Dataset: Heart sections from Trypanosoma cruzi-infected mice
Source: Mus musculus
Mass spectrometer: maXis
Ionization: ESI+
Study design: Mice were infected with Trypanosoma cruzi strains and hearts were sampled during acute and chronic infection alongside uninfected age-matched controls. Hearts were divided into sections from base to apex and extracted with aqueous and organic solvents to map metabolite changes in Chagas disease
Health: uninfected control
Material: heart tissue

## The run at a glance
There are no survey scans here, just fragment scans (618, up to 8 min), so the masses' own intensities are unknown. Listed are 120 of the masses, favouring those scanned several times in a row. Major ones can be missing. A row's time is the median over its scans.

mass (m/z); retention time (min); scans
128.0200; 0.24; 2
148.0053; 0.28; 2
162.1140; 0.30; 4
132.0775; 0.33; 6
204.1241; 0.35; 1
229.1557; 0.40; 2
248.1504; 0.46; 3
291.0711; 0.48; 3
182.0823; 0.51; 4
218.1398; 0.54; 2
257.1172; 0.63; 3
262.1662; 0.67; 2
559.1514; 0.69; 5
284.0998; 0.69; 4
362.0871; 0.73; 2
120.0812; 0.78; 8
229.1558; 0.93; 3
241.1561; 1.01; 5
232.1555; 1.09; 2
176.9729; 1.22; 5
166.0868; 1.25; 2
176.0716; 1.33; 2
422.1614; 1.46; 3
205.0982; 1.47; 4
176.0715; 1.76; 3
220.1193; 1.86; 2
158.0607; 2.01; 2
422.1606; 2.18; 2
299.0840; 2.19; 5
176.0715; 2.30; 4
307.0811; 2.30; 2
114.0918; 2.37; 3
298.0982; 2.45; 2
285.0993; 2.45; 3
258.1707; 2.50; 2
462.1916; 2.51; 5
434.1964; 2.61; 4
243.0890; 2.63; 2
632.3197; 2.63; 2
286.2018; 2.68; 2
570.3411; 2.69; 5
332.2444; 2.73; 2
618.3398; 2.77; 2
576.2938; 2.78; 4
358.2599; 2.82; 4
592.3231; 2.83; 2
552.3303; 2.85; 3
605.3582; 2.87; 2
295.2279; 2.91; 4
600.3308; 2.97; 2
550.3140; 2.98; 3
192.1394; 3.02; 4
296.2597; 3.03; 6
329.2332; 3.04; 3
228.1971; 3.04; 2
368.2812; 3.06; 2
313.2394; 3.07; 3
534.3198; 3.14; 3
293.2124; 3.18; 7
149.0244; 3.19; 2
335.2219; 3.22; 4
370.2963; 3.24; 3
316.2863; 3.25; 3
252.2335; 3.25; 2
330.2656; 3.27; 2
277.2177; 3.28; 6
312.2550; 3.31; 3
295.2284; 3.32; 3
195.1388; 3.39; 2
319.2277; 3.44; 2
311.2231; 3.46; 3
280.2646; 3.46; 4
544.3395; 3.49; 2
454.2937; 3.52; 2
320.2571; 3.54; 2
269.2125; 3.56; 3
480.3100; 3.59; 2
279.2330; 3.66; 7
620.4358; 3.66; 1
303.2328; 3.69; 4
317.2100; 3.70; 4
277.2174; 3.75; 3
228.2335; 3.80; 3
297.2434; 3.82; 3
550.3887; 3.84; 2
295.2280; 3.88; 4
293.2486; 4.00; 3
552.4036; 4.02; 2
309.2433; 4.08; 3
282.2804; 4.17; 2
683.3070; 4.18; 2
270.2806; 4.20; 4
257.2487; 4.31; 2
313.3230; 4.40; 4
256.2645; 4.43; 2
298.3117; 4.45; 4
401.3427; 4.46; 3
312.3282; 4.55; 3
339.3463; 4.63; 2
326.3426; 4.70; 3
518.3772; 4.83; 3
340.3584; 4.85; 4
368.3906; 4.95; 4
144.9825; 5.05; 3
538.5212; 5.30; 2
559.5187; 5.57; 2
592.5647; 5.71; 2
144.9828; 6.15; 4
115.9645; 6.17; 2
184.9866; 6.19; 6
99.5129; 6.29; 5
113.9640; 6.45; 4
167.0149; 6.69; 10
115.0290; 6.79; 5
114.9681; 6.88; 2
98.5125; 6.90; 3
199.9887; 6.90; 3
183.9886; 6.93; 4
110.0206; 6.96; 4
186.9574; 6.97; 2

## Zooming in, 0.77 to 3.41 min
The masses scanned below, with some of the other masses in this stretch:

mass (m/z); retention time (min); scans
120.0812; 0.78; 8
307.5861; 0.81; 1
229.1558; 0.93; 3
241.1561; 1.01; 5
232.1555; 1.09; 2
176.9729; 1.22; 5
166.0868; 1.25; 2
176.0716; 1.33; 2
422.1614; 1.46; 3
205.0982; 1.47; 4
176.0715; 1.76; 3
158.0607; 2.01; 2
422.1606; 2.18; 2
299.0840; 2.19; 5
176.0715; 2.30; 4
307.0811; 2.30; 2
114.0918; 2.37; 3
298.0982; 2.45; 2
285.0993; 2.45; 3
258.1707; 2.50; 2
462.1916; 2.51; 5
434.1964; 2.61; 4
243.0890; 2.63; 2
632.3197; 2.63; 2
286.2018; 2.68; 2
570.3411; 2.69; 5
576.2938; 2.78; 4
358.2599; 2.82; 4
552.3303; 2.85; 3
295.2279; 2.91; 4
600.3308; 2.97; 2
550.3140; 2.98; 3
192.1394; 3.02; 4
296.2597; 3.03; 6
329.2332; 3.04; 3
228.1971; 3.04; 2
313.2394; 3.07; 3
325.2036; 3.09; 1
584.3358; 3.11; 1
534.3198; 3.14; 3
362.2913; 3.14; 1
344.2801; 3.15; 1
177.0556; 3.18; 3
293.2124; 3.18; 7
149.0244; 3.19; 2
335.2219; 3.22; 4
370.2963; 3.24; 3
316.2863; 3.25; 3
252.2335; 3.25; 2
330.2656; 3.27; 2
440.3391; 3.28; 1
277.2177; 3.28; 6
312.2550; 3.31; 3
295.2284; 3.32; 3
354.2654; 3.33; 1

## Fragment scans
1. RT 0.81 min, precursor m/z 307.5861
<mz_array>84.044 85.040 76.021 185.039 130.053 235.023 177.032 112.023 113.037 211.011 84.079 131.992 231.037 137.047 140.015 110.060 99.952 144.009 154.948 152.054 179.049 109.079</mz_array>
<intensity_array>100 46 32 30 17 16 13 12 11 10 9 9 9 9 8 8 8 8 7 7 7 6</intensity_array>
Fragments with one fitting formula: 85.040 C3H5N2O+, 84.044 C4H6NO+. Possible markers: 84.044 (glutamate or glutamine fragment). No confident formula. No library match.

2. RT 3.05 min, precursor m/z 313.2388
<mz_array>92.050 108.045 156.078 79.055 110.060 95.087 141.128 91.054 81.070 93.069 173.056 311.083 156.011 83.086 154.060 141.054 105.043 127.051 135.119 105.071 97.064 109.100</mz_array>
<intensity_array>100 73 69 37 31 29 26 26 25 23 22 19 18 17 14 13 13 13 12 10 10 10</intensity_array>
Likely formula C18H32O4 ([M+H]+, ion C18H33O4+). Much of the strong signal is not assigned to this ion.

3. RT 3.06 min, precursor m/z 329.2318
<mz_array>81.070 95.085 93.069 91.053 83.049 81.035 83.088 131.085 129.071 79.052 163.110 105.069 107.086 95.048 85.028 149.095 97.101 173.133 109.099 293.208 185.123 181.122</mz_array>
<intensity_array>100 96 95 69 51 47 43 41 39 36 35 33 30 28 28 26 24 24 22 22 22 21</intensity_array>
The ion is C18H33O5+. This scan alone may not settle the call. (p = 0.96).
Fragment ions: m/z 181.122 C11H17O2+ | m/z 173.133 C13H17+ | m/z 131.085 C10H11+ | m/z 129.071 C10H9+ | m/z 107.086 C8H11+ | m/z 105.069 C8H9+ | m/z 97.101 C7H13+ | m/z 95.085 C7H11+ | m/z 93.069 C7H9+ | m/z 91.053 C7H7+ | m/z 85.028 C4H5O2+ | m/z 83.049 C5H7O+ | m/z 81.070 C6H9+ | m/z 81.035 C5H5O+

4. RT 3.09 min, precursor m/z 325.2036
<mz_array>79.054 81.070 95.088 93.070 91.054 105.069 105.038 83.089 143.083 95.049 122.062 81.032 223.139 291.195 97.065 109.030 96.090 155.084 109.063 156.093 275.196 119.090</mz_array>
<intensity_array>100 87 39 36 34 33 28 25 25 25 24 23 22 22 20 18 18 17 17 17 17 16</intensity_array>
Fragments with one fitting formula: 109.030 C6H5O2+, 93.070 C7H9+, 91.054 C7H7+, 81.070 C6H9+. Possible markers: 91.054 (benzyl or tropylium). No confident formula. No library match.

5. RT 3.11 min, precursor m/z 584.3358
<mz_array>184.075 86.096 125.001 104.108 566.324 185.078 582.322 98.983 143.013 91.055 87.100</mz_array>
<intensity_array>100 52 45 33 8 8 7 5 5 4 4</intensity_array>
Tentatively the lipid LPC 22:6;O (C30H50NO8P, [M+H]+). (p = 0.58).
Fragment ions: m/z 566.324 C30H49NO7P+ loss of H2O | m/z 125.001 C2H6O4P+ | m/z 104.108 C5H14NO+ | m/z 98.983 H4O4P+ | m/z 91.055 C7H7+ | m/z 86.096 C5H12N+

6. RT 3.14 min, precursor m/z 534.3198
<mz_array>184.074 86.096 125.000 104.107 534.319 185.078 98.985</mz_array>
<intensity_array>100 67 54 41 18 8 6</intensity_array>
Probably PC 18:2, C26H48NO8P, as [M+H]+. (p = 0.70).
Fragment ions: m/z 534.319 C26H49NO8P+ precursor | m/z 184.074 C5H15NO4P+ | m/z 125.000 C2H6O4P+ | m/z 104.107 C5H14NO+ | m/z 98.985 H4O4P+ | m/z 86.096 C5H12N+

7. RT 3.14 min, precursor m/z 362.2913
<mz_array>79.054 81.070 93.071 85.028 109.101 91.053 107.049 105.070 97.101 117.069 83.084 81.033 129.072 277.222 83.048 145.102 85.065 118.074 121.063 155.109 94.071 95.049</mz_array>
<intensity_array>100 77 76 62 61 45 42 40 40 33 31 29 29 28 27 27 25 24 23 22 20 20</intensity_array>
Probably FA 18:1;O3 methyl ester, C19H36O5, as [M+NH4]+. (p = 0.73).
Fragment ions: m/z 145.102 C11H13+ | m/z 117.069 C9H9+ | m/z 109.101 C8H13+ | m/z 107.049 C7H7O+ | m/z 105.070 C8H9+ | m/z 97.101 C7H13+ | m/z 95.049 C6H7O+ | m/z 85.065 C5H9O+ | m/z 85.028 C4H5O2+ | m/z 83.048 C5H7O+ | m/z 81.070 C6H9+ | m/z 81.033 C5H5O+ | m/z 79.054 C6H7+

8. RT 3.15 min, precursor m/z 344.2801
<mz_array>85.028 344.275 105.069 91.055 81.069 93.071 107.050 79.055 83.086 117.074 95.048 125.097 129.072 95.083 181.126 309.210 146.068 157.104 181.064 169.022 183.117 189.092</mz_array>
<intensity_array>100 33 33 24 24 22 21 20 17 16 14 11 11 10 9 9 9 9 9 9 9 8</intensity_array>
Tentative composition C19H38NO4+. (p = 0.66).
Fragment ions: m/z 183.117 C14H15+ | m/z 125.097 C8H13O+ | m/z 107.050 C7H7O+ | m/z 105.069 C8H9+ | m/z 95.048 C6H7O+ | m/z 93.071 C7H9+ | m/z 91.055 C7H7+ | m/z 85.028 C4H5O2+ | m/z 83.086 C6H11+ | m/z 81.069 C6H9+ | m/z 79.055 C6H7+

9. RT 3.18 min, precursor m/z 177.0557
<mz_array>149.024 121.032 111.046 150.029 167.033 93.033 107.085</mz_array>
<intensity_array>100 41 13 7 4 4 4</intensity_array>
Likely formula C10H8O3 ([M+H]+, ion C10H9O3+). This scan alone may not settle the call. (p = 0.80).
Possible structures (probability): Monoethyl phthalate, CCOC(=O)c1ccccc1C(=O)O as [M+H-H2O]+ 0.08 | 1a-methyl-7aH-oxireno[2,3-b]chromen-7-one, CC12Oc3ccccc3C(=O)C1O2 as [M+H]+ 0.08 | not listed 0.84
Fragment ions: m/z 149.024 C8H5O3+ loss of C2H4 | m/z 93.033 C6H5O+ loss of C4H4O2

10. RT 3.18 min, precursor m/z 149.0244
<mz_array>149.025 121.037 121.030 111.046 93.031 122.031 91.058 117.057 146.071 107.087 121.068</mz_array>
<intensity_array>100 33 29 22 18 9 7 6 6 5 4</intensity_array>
The ion is C8H5O3+. This scan alone may not settle the call.

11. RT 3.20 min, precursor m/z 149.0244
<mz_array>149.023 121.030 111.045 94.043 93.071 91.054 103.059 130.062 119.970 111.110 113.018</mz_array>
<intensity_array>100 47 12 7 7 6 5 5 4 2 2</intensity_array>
Tentative composition C8H5O3+. (p = 0.77).
Fragment ions: m/z 149.023 C8H5O3+ precursor | m/z 121.030 C7H5O2+ loss of CO

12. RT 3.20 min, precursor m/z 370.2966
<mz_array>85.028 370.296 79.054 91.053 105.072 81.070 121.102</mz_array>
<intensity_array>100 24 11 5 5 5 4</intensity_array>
Tentatively the lipid CAR 14:1 (C21H40NO4, [M]+). (p = 0.60).
Fragment ions: m/z 370.296 C21H40NO4+ precursor | m/z 121.102 C9H13+ | m/z 91.053 C7H7+ | m/z 85.028 C4H5O2+ | m/z 81.070 C6H9+ | m/z 79.054 C6H7+

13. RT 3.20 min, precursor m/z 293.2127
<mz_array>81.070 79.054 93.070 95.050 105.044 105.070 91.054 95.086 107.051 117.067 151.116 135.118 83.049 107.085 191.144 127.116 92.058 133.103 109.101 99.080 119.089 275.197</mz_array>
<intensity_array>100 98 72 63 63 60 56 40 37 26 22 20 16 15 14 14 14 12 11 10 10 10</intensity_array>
The ion is C18H29O3+. This scan alone may not settle the call. (p = 0.91).
Fragment ions: m/z 191.144 C13H19O+ | m/z 135.118 C10H15+ | m/z 109.101 C8H13+ | m/z 107.085 C8H11+ | m/z 105.070 C8H9+ | m/z 99.080 C6H11O+ | m/z 95.086 C7H11+ | m/z 95.050 C6H7O+ | m/z 93.070 C7H9+ | m/z 91.054 C7H7+ | m/z 83.049 C5H7O+ | m/z 81.070 C6H9+ | m/z 79.054 C6H7+

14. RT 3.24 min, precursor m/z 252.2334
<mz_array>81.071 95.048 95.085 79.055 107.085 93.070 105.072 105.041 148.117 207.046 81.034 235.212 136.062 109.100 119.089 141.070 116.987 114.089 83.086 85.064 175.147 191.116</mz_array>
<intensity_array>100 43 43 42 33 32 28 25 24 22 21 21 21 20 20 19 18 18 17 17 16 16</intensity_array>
The ion is C16H30NO+. Much of the strong signal is not assigned to this ion.

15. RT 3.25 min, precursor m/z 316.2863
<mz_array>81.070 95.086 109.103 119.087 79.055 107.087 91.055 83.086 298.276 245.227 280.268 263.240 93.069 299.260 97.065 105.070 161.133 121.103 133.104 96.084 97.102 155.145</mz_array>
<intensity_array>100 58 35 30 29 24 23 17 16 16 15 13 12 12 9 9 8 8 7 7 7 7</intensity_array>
The ion is C18H38NO3+. This scan alone may not settle the call. (p = 0.97).
Fragment ions: m/z 299.260 C18H35O3+ loss of NH3 | m/z 298.276 C18H36NO2+ loss of H2O | m/z 245.227 C18H29+ | m/z 161.133 C12H17+ | m/z 121.103 C9H13+ | m/z 119.087 C9H11+ | m/z 105.070 C8H9+ | m/z 97.102 C7H13+ | m/z 97.065 C6H9O+ | m/z 95.086 C7H11+ | m/z 93.069 C7H9+ | m/z 91.055 C7H7+ | m/z 83.086 C6H11+ | m/z 81.070 C6H9+ | m/z 79.055 C6H7+

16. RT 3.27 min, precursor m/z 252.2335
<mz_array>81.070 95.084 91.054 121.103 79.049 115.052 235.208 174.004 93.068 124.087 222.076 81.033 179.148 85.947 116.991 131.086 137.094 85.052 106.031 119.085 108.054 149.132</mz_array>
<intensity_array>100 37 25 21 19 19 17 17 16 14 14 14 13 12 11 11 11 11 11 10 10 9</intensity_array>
The ion is C16H30NO+.

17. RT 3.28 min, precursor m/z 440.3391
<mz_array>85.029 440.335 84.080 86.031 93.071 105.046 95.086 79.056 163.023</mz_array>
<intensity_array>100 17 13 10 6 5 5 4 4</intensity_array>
Likely formula C25H45NO5 ([M+H]+, ion C25H46NO5+). (p = 0.79).
Fragment ions: m/z 440.335 C25H46NO5+ precursor | m/z 95.086 C7H11+ | m/z 93.071 C7H9+ | m/z 85.029 C4H5O2+ | m/z 84.080 C5H10N+

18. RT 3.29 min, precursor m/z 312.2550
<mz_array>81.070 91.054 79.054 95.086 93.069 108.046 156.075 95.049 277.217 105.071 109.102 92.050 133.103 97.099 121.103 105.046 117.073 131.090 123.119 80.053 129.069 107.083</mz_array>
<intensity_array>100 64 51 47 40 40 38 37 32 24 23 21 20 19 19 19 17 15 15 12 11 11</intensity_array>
Tentative composition C18H34NO3+. This scan alone may not settle the call. (p = 0.88).
Fragment ions: m/z 277.217 C18H29O2+ loss of H2O + NH3 | m/z 109.102 C8H13+ | m/z 105.071 C8H9+ | m/z 95.086 C7H11+ | m/z 95.049 C6H7O+ | m/z 93.069 C7H9+ | m/z 91.054 C7H7+ | m/z 81.070 C6H9+ | m/z 79.054 C6H7+

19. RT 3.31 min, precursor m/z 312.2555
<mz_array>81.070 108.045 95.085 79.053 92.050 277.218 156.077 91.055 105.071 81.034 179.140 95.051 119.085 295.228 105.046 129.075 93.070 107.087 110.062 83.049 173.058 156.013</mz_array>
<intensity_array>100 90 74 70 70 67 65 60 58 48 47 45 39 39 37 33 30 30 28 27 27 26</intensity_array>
Tentative composition C18H34NO3+. (p = 0.80).
Fragment ions: m/z 295.228 C18H31O3+ loss of NH3 | m/z 277.218 C18H29O2+ loss of H2O + NH3 | m/z 119.085 C9H11+ | m/z 108.045 C6H6NO+ | m/z 105.071 C8H9+ | m/z 95.085 C7H11+ | m/z 93.070 C7H9+ | m/z 92.050 C6H6N+ | m/z 91.055 C7H7+ | m/z 83.049 C5H7O+ | m/z 81.070 C6H9+ | m/z 81.034 C5H5O+

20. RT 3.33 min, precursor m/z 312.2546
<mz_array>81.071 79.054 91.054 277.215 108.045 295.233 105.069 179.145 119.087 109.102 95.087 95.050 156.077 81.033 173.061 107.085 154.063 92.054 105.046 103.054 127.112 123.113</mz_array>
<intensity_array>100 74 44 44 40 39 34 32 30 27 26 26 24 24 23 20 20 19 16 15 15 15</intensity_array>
Tentative composition C18H34NO3+. This scan alone may not settle the call. (p = 0.88).
Fragment ions: m/z 277.215 C18H29O2+ loss of H2O + NH3 | m/z 154.063 C8H10O3+• | m/z 127.112 C8H15O+ | m/z 109.102 C8H13+ | m/z 107.085 C8H11+ | m/z 105.069 C8H9+ | m/z 103.054 C8H7+ | m/z 95.087 C7H11+ | m/z 95.050 C6H7O+ | m/z 91.054 C7H7+ | m/z 81.071 C6H9+ | m/z 81.033 C5H5O+ | m/z 79.054 C6H7+

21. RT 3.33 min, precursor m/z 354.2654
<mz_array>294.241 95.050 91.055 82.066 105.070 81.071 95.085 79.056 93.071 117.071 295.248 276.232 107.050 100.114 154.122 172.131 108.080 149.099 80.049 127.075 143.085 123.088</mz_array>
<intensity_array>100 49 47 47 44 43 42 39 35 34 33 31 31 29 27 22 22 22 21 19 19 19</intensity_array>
Likely formula C20H35NO4 ([M+H]+, ion C20H36NO4+). (p = 0.70).
Fragment ions: m/z 294.241 C18H32NO2+ loss of C2H4O2 | m/z 276.232 C18H30NO+ loss of C2H6O3 | m/z 154.122 C9H16NO+ | m/z 143.085 C11H11+ | m/z 127.075 C7H11O2+ | m/z 117.071 C9H9+ | m/z 108.080 C7H10N+ | m/z 107.050 C7H7O+ | m/z 105.070 C8H9+ | m/z 95.085 C7H11+ | m/z 95.050 C6H7O+ | m/z 93.071 C7H9+ | m/z 91.055 C7H7+ | m/z 82.066 C5H8N+ | m/z 80.049 C5H6N+ | m/z 79.056 C6H7+

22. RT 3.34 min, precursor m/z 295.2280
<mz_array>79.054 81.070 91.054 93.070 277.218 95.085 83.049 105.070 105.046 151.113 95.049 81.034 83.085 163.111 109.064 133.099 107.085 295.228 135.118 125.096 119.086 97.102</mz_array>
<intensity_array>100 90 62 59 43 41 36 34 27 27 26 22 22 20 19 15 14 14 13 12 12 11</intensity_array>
The ion is C18H31O3+. This scan alone may not settle the call. (p = 0.98).
Fragment ions: m/z 295.228 C18H31O3+ precursor | m/z 277.218 C18H29O2+ loss of H2O | m/z 163.111 C11H15O+ | m/z 151.113 C10H15O+ | m/z 125.096 C8H13O+ | m/z 119.086 C9H11+ | m/z 107.085 C8H11+ | m/z 105.070 C8H9+ | m/z 97.102 C7H13+ | m/z 95.085 C7H11+ | m/z 95.049 C6H7O+ | m/z 93.070 C7H9+ | m/z 91.054 C7H7+ | m/z 83.085 C6H11+ | m/z 83.049 C5H7O+ | m/z 81.070 C6H9+ | m/z 81.034 C5H5O+ | m/z 79.054 C6H7+

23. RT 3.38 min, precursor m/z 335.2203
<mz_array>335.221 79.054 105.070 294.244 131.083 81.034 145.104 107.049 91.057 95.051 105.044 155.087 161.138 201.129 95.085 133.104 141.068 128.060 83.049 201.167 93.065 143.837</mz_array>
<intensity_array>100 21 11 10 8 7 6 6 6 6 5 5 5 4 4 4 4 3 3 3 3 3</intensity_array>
Tentative composition C20H31O4+.

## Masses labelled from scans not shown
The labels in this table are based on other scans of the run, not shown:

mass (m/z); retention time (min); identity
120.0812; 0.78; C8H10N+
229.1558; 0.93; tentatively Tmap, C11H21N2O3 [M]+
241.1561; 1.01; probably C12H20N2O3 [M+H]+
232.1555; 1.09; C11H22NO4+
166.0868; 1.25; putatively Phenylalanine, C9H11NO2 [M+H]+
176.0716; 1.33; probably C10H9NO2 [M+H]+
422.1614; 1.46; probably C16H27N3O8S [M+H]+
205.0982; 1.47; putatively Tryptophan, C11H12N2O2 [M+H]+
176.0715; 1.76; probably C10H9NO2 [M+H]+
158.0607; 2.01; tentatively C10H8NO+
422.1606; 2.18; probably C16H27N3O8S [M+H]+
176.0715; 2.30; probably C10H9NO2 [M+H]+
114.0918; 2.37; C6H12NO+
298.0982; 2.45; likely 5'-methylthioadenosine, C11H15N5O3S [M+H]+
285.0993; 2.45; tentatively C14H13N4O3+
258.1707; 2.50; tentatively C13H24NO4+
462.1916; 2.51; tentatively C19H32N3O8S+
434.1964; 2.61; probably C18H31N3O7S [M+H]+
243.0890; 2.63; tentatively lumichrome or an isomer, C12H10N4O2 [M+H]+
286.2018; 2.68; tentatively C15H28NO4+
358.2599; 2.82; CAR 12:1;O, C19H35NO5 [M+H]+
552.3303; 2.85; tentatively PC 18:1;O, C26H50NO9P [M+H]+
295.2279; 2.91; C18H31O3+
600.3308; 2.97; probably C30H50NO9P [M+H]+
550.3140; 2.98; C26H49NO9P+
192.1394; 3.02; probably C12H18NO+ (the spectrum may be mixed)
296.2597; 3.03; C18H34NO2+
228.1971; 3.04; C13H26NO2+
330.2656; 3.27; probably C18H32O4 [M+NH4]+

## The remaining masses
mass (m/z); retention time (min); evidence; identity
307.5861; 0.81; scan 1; not assigned
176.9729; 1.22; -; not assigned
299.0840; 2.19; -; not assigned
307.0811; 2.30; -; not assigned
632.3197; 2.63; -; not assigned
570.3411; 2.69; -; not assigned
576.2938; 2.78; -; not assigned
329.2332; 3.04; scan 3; probably C18H33O5+
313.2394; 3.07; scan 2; probably C18H32O4 [M+H]+ (the spectrum may be mixed)
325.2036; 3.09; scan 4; not assigned
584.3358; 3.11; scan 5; tentatively LPC 22:6;O, C30H50NO8P [M+H]+
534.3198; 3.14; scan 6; likely PC 18:2, C26H48NO8P [M+H]+
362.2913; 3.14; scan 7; likely FA 18:1;O3 methyl ester, C19H36O5 [M+NH4]+
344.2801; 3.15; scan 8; tentatively C19H38NO4+
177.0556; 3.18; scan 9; probably C10H8O3 [M+H]+
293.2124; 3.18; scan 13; probably C18H29O3+
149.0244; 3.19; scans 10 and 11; probably C8H5O3+
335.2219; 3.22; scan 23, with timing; tentatively C20H31O4+, though it may just be [M+Na]+ of the molecule that gives 330.2656 (C18H32O4)
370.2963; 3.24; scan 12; tentatively CAR 14:1, C21H40NO4 [M]+
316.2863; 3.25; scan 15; probably C18H38NO3+
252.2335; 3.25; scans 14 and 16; probably C16H30NO+ (the spectrum may be mixed)
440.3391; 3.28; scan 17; probably C25H45NO5 [M+H]+
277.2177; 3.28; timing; probably [M+H-2H2O]+ of the molecule that gives 330.2656 (C18H32O4)
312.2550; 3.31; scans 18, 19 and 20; tentatively C18H34NO3+
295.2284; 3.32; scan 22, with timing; probably [M+H-H2O]+ of the molecule that gives 330.2656 (C18H32O4)
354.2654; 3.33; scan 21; probably C20H35NO4 [M+H]+

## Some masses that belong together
- At 3.27 min, 3 masses probably come from one molecule, C18H32O4: 330.2656 [M+NH4]+, 295.2284 [M+H-H2O]+ and 277.2177 [M+H-2H2O]+.